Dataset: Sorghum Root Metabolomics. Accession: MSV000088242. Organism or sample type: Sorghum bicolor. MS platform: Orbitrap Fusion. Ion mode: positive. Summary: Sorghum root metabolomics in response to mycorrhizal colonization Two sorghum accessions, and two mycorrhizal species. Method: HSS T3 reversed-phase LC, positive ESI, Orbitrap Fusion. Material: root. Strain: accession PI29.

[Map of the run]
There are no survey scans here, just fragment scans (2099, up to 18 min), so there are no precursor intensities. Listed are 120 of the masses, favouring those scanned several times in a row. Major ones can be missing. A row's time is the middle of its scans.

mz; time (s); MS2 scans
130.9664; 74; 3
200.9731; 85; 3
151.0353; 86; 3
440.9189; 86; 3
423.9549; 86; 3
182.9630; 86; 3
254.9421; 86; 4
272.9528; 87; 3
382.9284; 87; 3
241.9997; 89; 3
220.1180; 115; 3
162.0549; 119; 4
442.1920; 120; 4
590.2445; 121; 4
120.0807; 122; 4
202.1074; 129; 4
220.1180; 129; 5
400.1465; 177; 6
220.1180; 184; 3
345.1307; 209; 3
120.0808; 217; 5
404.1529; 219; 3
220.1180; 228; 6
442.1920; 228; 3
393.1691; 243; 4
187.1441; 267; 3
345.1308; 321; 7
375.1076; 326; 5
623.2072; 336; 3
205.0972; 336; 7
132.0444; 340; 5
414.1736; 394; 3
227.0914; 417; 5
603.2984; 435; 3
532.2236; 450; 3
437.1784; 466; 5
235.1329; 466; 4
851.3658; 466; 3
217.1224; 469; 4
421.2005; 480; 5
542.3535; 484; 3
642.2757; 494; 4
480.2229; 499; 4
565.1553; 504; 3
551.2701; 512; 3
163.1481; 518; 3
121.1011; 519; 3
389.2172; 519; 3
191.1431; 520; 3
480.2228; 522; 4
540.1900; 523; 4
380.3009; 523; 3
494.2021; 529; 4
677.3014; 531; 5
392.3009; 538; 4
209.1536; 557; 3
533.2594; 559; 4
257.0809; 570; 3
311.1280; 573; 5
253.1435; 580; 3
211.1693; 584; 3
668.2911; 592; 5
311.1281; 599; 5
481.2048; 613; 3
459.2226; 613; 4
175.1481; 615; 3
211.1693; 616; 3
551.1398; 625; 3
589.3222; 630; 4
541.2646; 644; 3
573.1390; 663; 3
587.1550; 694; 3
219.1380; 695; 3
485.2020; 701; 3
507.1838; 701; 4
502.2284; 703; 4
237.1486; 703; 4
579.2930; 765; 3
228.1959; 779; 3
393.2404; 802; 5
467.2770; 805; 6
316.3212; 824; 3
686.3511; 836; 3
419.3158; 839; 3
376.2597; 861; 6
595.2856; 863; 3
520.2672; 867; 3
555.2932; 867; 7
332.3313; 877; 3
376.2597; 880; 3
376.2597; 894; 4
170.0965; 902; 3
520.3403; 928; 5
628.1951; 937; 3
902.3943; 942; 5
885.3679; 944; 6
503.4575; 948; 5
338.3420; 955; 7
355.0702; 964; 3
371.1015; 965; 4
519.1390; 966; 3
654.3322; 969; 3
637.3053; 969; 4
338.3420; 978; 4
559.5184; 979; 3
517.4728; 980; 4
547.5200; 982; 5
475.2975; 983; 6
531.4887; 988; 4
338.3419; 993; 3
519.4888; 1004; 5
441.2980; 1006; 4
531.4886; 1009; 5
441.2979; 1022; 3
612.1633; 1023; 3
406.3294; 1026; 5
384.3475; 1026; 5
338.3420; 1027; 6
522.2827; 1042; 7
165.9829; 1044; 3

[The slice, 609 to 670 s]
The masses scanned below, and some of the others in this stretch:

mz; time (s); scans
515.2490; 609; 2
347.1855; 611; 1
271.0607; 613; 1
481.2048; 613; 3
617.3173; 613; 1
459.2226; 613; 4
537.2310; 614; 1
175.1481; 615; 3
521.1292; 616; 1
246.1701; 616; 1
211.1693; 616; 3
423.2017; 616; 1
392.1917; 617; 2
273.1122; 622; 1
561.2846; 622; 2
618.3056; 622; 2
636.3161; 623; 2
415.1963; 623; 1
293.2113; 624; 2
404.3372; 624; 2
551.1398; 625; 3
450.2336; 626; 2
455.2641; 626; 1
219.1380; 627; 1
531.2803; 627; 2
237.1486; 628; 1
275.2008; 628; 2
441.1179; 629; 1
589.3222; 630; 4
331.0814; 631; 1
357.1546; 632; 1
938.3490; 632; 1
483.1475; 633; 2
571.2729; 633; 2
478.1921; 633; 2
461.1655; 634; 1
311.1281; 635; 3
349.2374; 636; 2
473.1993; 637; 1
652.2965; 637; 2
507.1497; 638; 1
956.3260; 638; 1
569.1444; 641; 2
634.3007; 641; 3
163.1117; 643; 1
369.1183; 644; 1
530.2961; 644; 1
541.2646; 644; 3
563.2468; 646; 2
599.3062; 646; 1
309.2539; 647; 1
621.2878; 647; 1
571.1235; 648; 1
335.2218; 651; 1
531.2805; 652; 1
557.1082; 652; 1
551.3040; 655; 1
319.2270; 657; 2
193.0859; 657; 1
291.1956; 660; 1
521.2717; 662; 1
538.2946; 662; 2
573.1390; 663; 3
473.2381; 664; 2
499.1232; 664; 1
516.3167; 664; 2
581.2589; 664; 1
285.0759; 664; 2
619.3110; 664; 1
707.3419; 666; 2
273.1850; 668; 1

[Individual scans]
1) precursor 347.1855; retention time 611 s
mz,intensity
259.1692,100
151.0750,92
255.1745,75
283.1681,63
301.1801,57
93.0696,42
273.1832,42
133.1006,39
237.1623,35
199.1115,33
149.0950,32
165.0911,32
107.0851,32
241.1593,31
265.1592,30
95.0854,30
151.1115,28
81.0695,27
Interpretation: Composition C20H27O5+; not identified further. Likely class: Prenol lipids.
Peak formulas, by exact mass: 283.1681 = C19H23O2+ (CH2O2 + H2O lost); 273.1832 = C18H25O2+ (C2H2O3 lost); 259.1692 = C17H23O2+ (C3H4O3 lost); 237.1623 = C18H21+; 199.1115 = C14H15O+; 165.0911 = C10H13O2+; 151.1115 = C10H15O+; 151.0750 = C9H11O2+; 149.0950 = C10H13O+; 133.1006 = C10H13+; 107.0851 = C8H11+; 95.0854 = C7H11+; 93.0696 = C7H9+; 81.0695 = C6H9+

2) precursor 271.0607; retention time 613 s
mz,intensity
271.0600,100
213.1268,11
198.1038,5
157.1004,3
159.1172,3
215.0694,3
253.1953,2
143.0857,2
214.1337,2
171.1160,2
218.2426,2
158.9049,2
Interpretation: No confident match or formula.

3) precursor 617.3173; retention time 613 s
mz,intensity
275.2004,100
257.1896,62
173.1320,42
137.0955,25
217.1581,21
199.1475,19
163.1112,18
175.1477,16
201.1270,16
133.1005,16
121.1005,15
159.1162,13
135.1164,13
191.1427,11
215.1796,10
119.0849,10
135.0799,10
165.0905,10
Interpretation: Composition C30H49O13+; not identified further.
Peak formulas, by exact mass: 275.2004 = C18H27O2+; 257.1896 = C18H25O+; 217.1581 = C15H21O+; 215.1796 = C16H23+; 201.1270 = C14H17O+; 199.1475 = C15H19+; 191.1427 = C13H19O+; 175.1477 = C13H19+; 173.1320 = C13H17+; 165.0905 = C10H13O2+; 163.1112 = C11H15O+; 159.1162 = C12H15+; 137.0955 = C9H13O+; 135.1164 = C10H15+; 135.0799 = C9H11O+; 133.1005 = C10H13+; 121.1005 = C9H13+; 119.0849 = C9H11+

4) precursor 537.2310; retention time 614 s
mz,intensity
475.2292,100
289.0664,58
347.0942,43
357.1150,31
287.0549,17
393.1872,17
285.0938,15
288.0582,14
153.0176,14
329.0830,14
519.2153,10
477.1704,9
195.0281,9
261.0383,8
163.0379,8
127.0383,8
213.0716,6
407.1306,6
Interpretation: Ion C25H38NaO11+, likely [M+Na]+ of C25H38O11; structure open.
Peak formulas, by exact mass: 477.1704 = C22H30NaO10+ (C3H8O lost); 475.2292 = C24H36NaO8+ (CH2O3 lost); 407.1306 = C18H24NaO9+; 393.1872 = C19H30NaO7+; 357.1150 = C14H22NaO9+; 347.0942 = C12H20NaO10+; 329.0830 = C12H18NaO9+; 289.0664 = C13H14NaO6+; 287.0549 = C15H11O6+; 285.0938 = C11H18NaO7+; 261.0383 = C13H9O6+; 213.0716 = C8H14NaO5+; 195.0281 = C9H7O5+; 163.0379 = C9H7O3+; 153.0176 = C7H5O4+; 127.0383 = C6H7O3+
Structure candidates for C25H38O11 [M+Na]+, most likely first: CC1=CC(=O)CC(C)(C)C1C=CC(C)OC1OC(COC(=O)CC(C)(O)CC(=O)O)C(O)C(O)C1O (in silico) 0.09; CC1=CC(=O)CC(C)(C)C1C=CC(C)OC1OC(CO)C(O)C(OC(=O)CC(C)(O)CC(=O)O)C1O (in silico) 0.04; none of these 0.87

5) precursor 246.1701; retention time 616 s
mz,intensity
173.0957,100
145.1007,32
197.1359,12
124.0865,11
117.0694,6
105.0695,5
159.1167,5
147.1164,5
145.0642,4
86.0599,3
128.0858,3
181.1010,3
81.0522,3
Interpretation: Fragments with one fitting formula: 124.0865 C6H10N3+. Tentative formulas, best first: C12H24NO4+ 0.13.

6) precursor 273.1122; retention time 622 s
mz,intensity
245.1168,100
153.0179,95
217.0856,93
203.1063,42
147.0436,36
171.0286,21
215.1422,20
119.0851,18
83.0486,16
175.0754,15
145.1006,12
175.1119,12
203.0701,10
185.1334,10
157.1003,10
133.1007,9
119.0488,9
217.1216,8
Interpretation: Composition C16H17O4+; not identified further.
Peak formulas, by exact mass: 245.1168 = C15H17O3+ (CO lost); 217.1216 = C14H17O2+ (C2O2 lost); 217.0856 = C13H13O3+ (C3H4O lost); 203.1063 = C13H15O2+ (C3H2O2 lost); 203.0701 = C12H11O3+ (C4H6O lost); 175.1119 = C12H15O+ (C4H2O3 lost); 175.0754 = C11H11O2+ (C5H6O2 lost); 157.1003 = C12H13+; 153.0179 = C7H5O4+; 147.0436 = C9H7O2+; 145.1006 = C11H13+; 133.1007 = C10H13+; 119.0851 = C9H11+; 119.0488 = C8H7O+; 83.0486 = C5H7O+

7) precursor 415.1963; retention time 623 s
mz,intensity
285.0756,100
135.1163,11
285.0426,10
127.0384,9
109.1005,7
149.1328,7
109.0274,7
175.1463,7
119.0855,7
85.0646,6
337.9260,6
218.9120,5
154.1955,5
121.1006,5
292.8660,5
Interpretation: Fragments with one fitting formula: 135.1163 C10H15+, 127.0384 C6H7O3+, 121.1006 C9H13+, 119.0855 C9H11+, 109.1005 C8H13+, 85.0646 C5H9O+.

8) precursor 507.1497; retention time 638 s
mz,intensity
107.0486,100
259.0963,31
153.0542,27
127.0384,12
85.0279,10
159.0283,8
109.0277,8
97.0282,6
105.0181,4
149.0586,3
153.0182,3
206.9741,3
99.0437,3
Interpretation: Composition C24H27O12+; not identified further.
Peak formulas, by exact mass: 259.0963 = C15H15O4+; 159.0283 = C6H7O5+; 153.0542 = C8H9O3+; 127.0384 = C6H7O3+; 109.0277 = C6H5O2+; 107.0486 = C7H7O+; 105.0181 = C3H5O4+; 97.0282 = C5H5O2+; 85.0279 = C4H5O2+

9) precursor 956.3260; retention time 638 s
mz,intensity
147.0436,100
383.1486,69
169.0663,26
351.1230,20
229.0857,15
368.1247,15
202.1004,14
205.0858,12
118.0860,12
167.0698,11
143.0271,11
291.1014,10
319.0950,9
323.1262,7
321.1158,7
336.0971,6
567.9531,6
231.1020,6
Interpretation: Fragments with one fitting formula: 167.0698 C9H11O3+, 118.0860 C5H12NO2+.

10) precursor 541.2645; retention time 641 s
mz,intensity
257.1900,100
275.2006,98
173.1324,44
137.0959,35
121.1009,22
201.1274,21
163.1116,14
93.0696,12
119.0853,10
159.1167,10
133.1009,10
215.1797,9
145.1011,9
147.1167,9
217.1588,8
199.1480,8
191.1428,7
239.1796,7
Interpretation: Composition C27H41O11+; not identified further.
Peak formulas, by exact mass: 257.1900 = C18H25O+; 217.1588 = C15H21O+; 201.1274 = C14H17O+; 199.1480 = C15H19+; 191.1428 = C13H19O+; 173.1324 = C13H17+; 163.1116 = C11H15O+; 159.1167 = C12H15+; 147.1167 = C11H15+; 145.1011 = C11H13+; 137.0959 = C9H13O+; 133.1009 = C10H13+; 121.1009 = C9H13+; 119.0853 = C9H11+; 93.0696 = C7H9+

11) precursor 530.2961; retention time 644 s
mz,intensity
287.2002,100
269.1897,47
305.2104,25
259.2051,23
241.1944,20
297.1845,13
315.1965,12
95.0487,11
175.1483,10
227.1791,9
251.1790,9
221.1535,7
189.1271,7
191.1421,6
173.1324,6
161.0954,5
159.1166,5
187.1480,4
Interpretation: Ion C26H44NO10+, likely [M+NH4]+ of C26H40O10; structure open.
Peak formulas, by exact mass: 305.2104 = C19H29O3+; 287.2002 = C19H27O2+; 269.1897 = C19H25O+; 259.2051 = C18H27O+; 251.1790 = C19H23+; 241.1944 = C18H25+; 227.1791 = C17H23+; 221.1535 = C14H21O2+; 191.1421 = C13H19O+; 189.1271 = C13H17O+; 187.1480 = C14H19+; 175.1483 = C13H19+; 173.1324 = C13H17+; 161.0954 = C11H13O+; 159.1166 = C12H15+; 95.0487 = C6H7O+

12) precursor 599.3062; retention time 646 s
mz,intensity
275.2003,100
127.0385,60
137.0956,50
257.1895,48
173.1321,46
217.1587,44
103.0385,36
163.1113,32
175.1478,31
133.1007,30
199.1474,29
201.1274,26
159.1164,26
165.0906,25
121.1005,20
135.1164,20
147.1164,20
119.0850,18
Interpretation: Composition C30H47O12+; not identified further.
Peak formulas, by exact mass: 275.2003 = C18H27O2+; 257.1895 = C18H25O+; 217.1587 = C15H21O+; 201.1274 = C14H17O+; 199.1474 = C15H19+; 175.1478 = C13H19+; 173.1321 = C13H17+; 165.0906 = C10H13O2+; 163.1113 = C11H15O+; 159.1164 = C12H15+; 147.1164 = C11H15+; 137.0956 = C9H13O+; 135.1164 = C10H15+; 133.1007 = C10H13+; 127.0385 = C6H7O3+; 121.1005 = C9H13+; 119.0850 = C9H11+; 103.0385 = C4H7O3+

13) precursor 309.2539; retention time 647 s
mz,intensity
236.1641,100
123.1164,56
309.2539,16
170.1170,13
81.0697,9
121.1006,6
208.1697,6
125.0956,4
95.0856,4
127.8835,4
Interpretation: Ion C18H33N2O2+, likely [M+H]+ of C18H32N2O2; structure open.
Peak formulas, by exact mass: 309.2539 = precursor; 236.1641 = C14H22NO2+ (C4H11N lost); 208.1697 = C13H22NO+; 170.1170 = C9H16NO2+; 123.1164 = C9H15+; 121.1006 = C9H13+; 81.0697 = C6H9+

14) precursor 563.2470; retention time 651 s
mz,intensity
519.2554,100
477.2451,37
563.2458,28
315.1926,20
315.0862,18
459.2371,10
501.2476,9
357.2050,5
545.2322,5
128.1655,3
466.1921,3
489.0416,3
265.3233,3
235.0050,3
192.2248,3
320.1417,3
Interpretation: Ion C27H40NaO11+, likely [M+Na]+ of C27H40O11; structure open.
Peak formulas, by exact mass: 563.2458 = precursor; 545.2322 = C27H38NaO10+ (H2O lost); 519.2554 = C26H40NaO9+ (CO2 lost); 477.2451 = C24H38NaO8+ (C3H2O3 lost); 459.2371 = C26H35O7+; 357.2050 = C22H29O4+; 315.1926 = C18H28NaO3+

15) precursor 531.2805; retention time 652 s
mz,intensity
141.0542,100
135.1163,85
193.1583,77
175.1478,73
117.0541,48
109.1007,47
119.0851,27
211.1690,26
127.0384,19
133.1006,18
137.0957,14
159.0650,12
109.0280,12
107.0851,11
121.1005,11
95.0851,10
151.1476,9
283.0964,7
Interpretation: Ion C26H43O11+, likely [M+H]+ of C26H42O11; structure open.
Peak formulas, by exact mass: 283.0964 = C17H15O4+; 211.1690 = C13H23O2+; 193.1583 = C13H21O+; 175.1478 = C13H19+; 159.0650 = C7H11O4+; 151.1476 = C11H19+; 141.0542 = C7H9O3+; 137.0957 = C9H13O+; 135.1163 = C10H15+; 133.1006 = C10H13+; 127.0384 = C6H7O3+; 121.1005 = C9H13+; 119.0851 = C9H11+; 117.0541 = C5H9O3+; 109.1007 = C8H13+; 109.0280 = C6H5O2+; 107.0851 = C8H11+; 95.0851 = C7H11+
Structure candidates for C26H42O11 [M+H]+, most likely first: COC(=O)CC(C)(O)CC(=O)OC1C(O)C(CO)OC(OC(C)CCC2C(C)=CC(=O)CC2(C)C)C1O (in silico) 0.12; none of these 0.88

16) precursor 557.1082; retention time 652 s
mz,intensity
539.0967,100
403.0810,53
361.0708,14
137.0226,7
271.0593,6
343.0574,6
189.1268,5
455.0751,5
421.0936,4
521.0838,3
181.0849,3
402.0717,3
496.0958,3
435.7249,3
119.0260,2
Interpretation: Ion C30H21O11+, likely [M+H]+ of C30H20O11; structure open.
Peak formulas, by exact mass: 539.0967 = C30H19O10+ (H2O lost); 455.0751 = C26H15O8+; 271.0593 = C15H11O5+; 137.0226 = C7H5O3+

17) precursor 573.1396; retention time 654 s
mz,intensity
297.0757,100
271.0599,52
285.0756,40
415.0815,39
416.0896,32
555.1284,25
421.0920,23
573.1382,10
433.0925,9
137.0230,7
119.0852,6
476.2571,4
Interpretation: Ion formula probably C31H25O11+. This scan alone may not settle the call.

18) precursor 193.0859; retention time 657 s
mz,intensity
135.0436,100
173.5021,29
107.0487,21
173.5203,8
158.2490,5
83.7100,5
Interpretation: Composition C11H13O3+; not identified further.
Peak formulas, by exact mass: 135.0436 = C8H7O2+ (C3H6O lost); 107.0487 = C7H7O+ (C4H6O2 lost)
Structure candidates for C11H12O3 [M+H]+, most likely first: Piperonyl acetone, CC(=O)CCc1ccc2c(c1)OCO2 0.23; 2,2-dimethyl-4H-1,3-benzodioxine-6-carbaldehyde, CC1(C)OCc2cc(C=O)ccc2O1 0.04; none of these 0.73

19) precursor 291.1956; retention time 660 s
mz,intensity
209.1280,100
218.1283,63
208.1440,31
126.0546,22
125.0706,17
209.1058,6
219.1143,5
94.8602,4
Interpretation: Unknown.

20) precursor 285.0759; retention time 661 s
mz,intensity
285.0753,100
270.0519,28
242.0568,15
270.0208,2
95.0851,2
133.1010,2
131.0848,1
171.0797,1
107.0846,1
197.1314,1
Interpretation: [M+H]+ of C16H12O5; a weak lead is Acacetin, COc1ccc(-c2cc(=O)c3c(O)cc(O)cc3o2)cc1 or something close to it.
Peak formulas, by exact mass: 285.0753 = precursor; 270.0519 = C15H10O5+•; 242.0568 = C14H10O4+•; 171.0797 = C12H11O+
Structure candidates for C16H12O5 [M+H]+, most likely first: Acacetin, COc1ccc(-c2cc(=O)c3c(O)cc(O)cc3o2)cc1 0.10; Genkwanin, COc1cc(O)c2c(=O)cc(-c3ccc(O)cc3)oc2c1 0.08; none of these 0.82

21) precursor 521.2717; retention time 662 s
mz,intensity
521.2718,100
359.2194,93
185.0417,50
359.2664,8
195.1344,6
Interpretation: Composition C26H42NaO9+; not identified further.
Peak formulas, by exact mass: 521.2718 = precursor; 359.2194 = C22H31O4+; 195.1344 = C10H20NaO2+; 185.0417 = C6H10NaO5+

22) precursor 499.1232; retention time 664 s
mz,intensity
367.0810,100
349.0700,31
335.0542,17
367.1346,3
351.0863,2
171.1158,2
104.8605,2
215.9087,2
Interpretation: Composition C25H23O11+; not identified further.
Peak formulas, by exact mass: 367.0810 = C20H15O7+; 349.0700 = C20H13O6+; 335.0542 = C19H11O6+

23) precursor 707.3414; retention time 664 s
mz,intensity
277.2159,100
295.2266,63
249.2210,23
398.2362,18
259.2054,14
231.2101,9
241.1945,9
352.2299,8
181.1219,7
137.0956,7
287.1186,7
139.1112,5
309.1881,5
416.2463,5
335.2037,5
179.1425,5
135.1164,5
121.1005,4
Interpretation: Fragments with one fitting formula: 139.1112 C9H15O+, 137.0956 C9H13O+.

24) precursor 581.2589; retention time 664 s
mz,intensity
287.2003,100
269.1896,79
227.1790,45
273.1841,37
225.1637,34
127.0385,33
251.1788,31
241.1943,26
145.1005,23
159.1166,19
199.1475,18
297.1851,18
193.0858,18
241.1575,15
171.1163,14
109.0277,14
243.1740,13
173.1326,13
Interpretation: Ion C29H41O12+, likely [M+H]+ of C29H40O12; structure open.
Peak formulas, by exact mass: 287.2003 = C19H27O2+; 273.1841 = C18H25O2+; 269.1896 = C19H25O+; 251.1788 = C19H23+; 243.1740 = C17H23O+; 241.1943 = C18H25+; 241.1575 = C17H21O+; 227.1790 = C17H23+; 225.1637 = C17H21+; 199.1475 = C15H19+; 193.0858 = C11H13O3+; 173.1326 = C13H17+; 171.1163 = C13H15+; 159.1166 = C12H15+; 145.1005 = C11H13+; 127.0385 = C6H7O3+; 109.0277 = C6H5O2+

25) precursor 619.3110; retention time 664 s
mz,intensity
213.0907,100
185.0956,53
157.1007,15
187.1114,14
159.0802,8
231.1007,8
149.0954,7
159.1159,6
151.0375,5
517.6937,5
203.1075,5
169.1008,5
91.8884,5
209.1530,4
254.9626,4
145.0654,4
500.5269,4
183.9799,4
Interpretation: Fragments with one fitting formula: 159.1159 C12H15+, 157.1007 C12H13+, 149.0954 C10H13O+.

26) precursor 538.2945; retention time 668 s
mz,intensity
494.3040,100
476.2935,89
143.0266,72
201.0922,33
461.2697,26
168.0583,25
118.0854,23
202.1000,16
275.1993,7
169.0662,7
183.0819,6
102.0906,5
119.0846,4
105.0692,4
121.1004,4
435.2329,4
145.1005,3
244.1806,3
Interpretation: Fragments with one fitting formula: 118.0854 C5H12NO2+, 102.0906 C5H12NO+. Tentative formulas, best first: C27H44N3O6S+ 0.41.

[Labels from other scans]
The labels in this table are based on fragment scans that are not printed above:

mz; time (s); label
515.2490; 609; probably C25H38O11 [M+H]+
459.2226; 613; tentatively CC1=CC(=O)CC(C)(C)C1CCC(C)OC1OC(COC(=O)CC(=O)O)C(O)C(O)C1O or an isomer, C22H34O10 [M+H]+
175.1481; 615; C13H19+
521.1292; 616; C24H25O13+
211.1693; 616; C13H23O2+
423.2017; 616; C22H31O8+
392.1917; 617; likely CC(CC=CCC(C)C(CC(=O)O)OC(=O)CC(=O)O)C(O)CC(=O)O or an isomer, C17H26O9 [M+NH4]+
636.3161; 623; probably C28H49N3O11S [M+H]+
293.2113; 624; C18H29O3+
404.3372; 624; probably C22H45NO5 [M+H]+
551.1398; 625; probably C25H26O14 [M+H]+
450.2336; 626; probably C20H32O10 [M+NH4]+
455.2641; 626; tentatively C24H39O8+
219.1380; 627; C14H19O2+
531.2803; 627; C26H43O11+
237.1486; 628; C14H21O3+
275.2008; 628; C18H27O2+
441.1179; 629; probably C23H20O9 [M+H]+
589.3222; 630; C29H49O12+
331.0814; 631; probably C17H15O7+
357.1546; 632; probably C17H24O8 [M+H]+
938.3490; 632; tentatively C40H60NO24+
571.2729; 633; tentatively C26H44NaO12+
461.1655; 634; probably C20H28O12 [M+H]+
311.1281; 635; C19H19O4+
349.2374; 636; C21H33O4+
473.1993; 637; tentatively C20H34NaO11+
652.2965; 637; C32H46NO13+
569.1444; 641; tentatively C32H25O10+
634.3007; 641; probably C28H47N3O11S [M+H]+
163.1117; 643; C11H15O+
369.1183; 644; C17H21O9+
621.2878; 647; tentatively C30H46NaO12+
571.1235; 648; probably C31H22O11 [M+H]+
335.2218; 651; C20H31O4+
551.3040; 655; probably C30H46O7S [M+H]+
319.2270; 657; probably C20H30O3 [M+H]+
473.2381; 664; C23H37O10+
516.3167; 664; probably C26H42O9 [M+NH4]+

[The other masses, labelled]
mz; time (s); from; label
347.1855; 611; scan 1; C20H27O5+
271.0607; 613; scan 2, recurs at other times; not assigned (perhaps background, or a peak's tail)
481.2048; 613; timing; probably [M+Na]+ of the molecule that gives 459.2226 (C22H34O10)
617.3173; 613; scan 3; C30H49O13+
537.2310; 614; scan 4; probably C25H38O11 [M+Na]+
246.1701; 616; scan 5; not assigned
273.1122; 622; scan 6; C16H17O4+
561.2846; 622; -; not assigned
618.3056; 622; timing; probably [M+H-H2O]+ of the molecule that gives 636.3161 (C28H49N3O11S)
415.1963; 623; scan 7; not assigned
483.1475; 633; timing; probably [M+Na]+ of the molecule that gives 461.1655 (C20H28O12)
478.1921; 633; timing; probably [M+NH4]+ of the molecule that gives 461.1655 (C20H28O12)
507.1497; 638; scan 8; C24H27O12+
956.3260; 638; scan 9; not assigned
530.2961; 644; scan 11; probably C26H40O10 [M+NH4]+
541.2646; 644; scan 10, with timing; probably [M+H]+ of the molecule that gives 563.2468 (C27H40O11)
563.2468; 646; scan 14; probably C27H40O11 [M+Na]+
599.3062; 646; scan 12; C30H47O12+
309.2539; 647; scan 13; probably C18H32N2O2 [M+H]+
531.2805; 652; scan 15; probably C26H42O11 [M+H]+
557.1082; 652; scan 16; probably C30H20O11 [M+H]+
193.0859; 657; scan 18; C11H13O3+
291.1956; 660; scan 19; not assigned
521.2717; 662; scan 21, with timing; probably [M+Na]+ of the molecule that gives 516.3167 (C26H42O9)
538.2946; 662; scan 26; not assigned
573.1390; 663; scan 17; tentatively C31H25O11+
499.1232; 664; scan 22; C25H23O11+
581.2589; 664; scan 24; probably C29H40O12 [M+H]+
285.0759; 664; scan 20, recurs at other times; tentatively Acacetin or an isomer, C16H12O5 [M+H]+ (perhaps background, or a peak's tail)
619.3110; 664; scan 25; not assigned
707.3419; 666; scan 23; not assigned
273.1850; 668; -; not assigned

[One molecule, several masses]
- At 613 s, 2 masses probably come from one molecule, tentatively CC1=CC(=O)CC(C)(C)C1CCC(C)OC1OC(COC(=O)CC(=O)O)C(O)C(O)C1O or an isomer (C22H34O10): 459.2226 [M+H]+ and 481.2048 [M+Na]+.
- At 623 s, 2 masses probably come from one molecule, C28H49N3O11S: 636.3161 [M+H]+ and 618.3056 [M+H-H2O]+.
- At 634 s, 3 masses probably come from one molecule, C20H28O12: 461.1655 [M+H]+, 483.1475 [M+Na]+ and 478.1921 [M+NH4]+.
- At 646 s, 2 masses probably come from one molecule, C27H40O11: 563.2468 [M+Na]+ and 541.2646 [M+H]+.
- At 664 s, 2 masses probably come from one molecule, C26H42O9: 516.3167 [M+NH4]+ and 521.2717 [M+Na]+.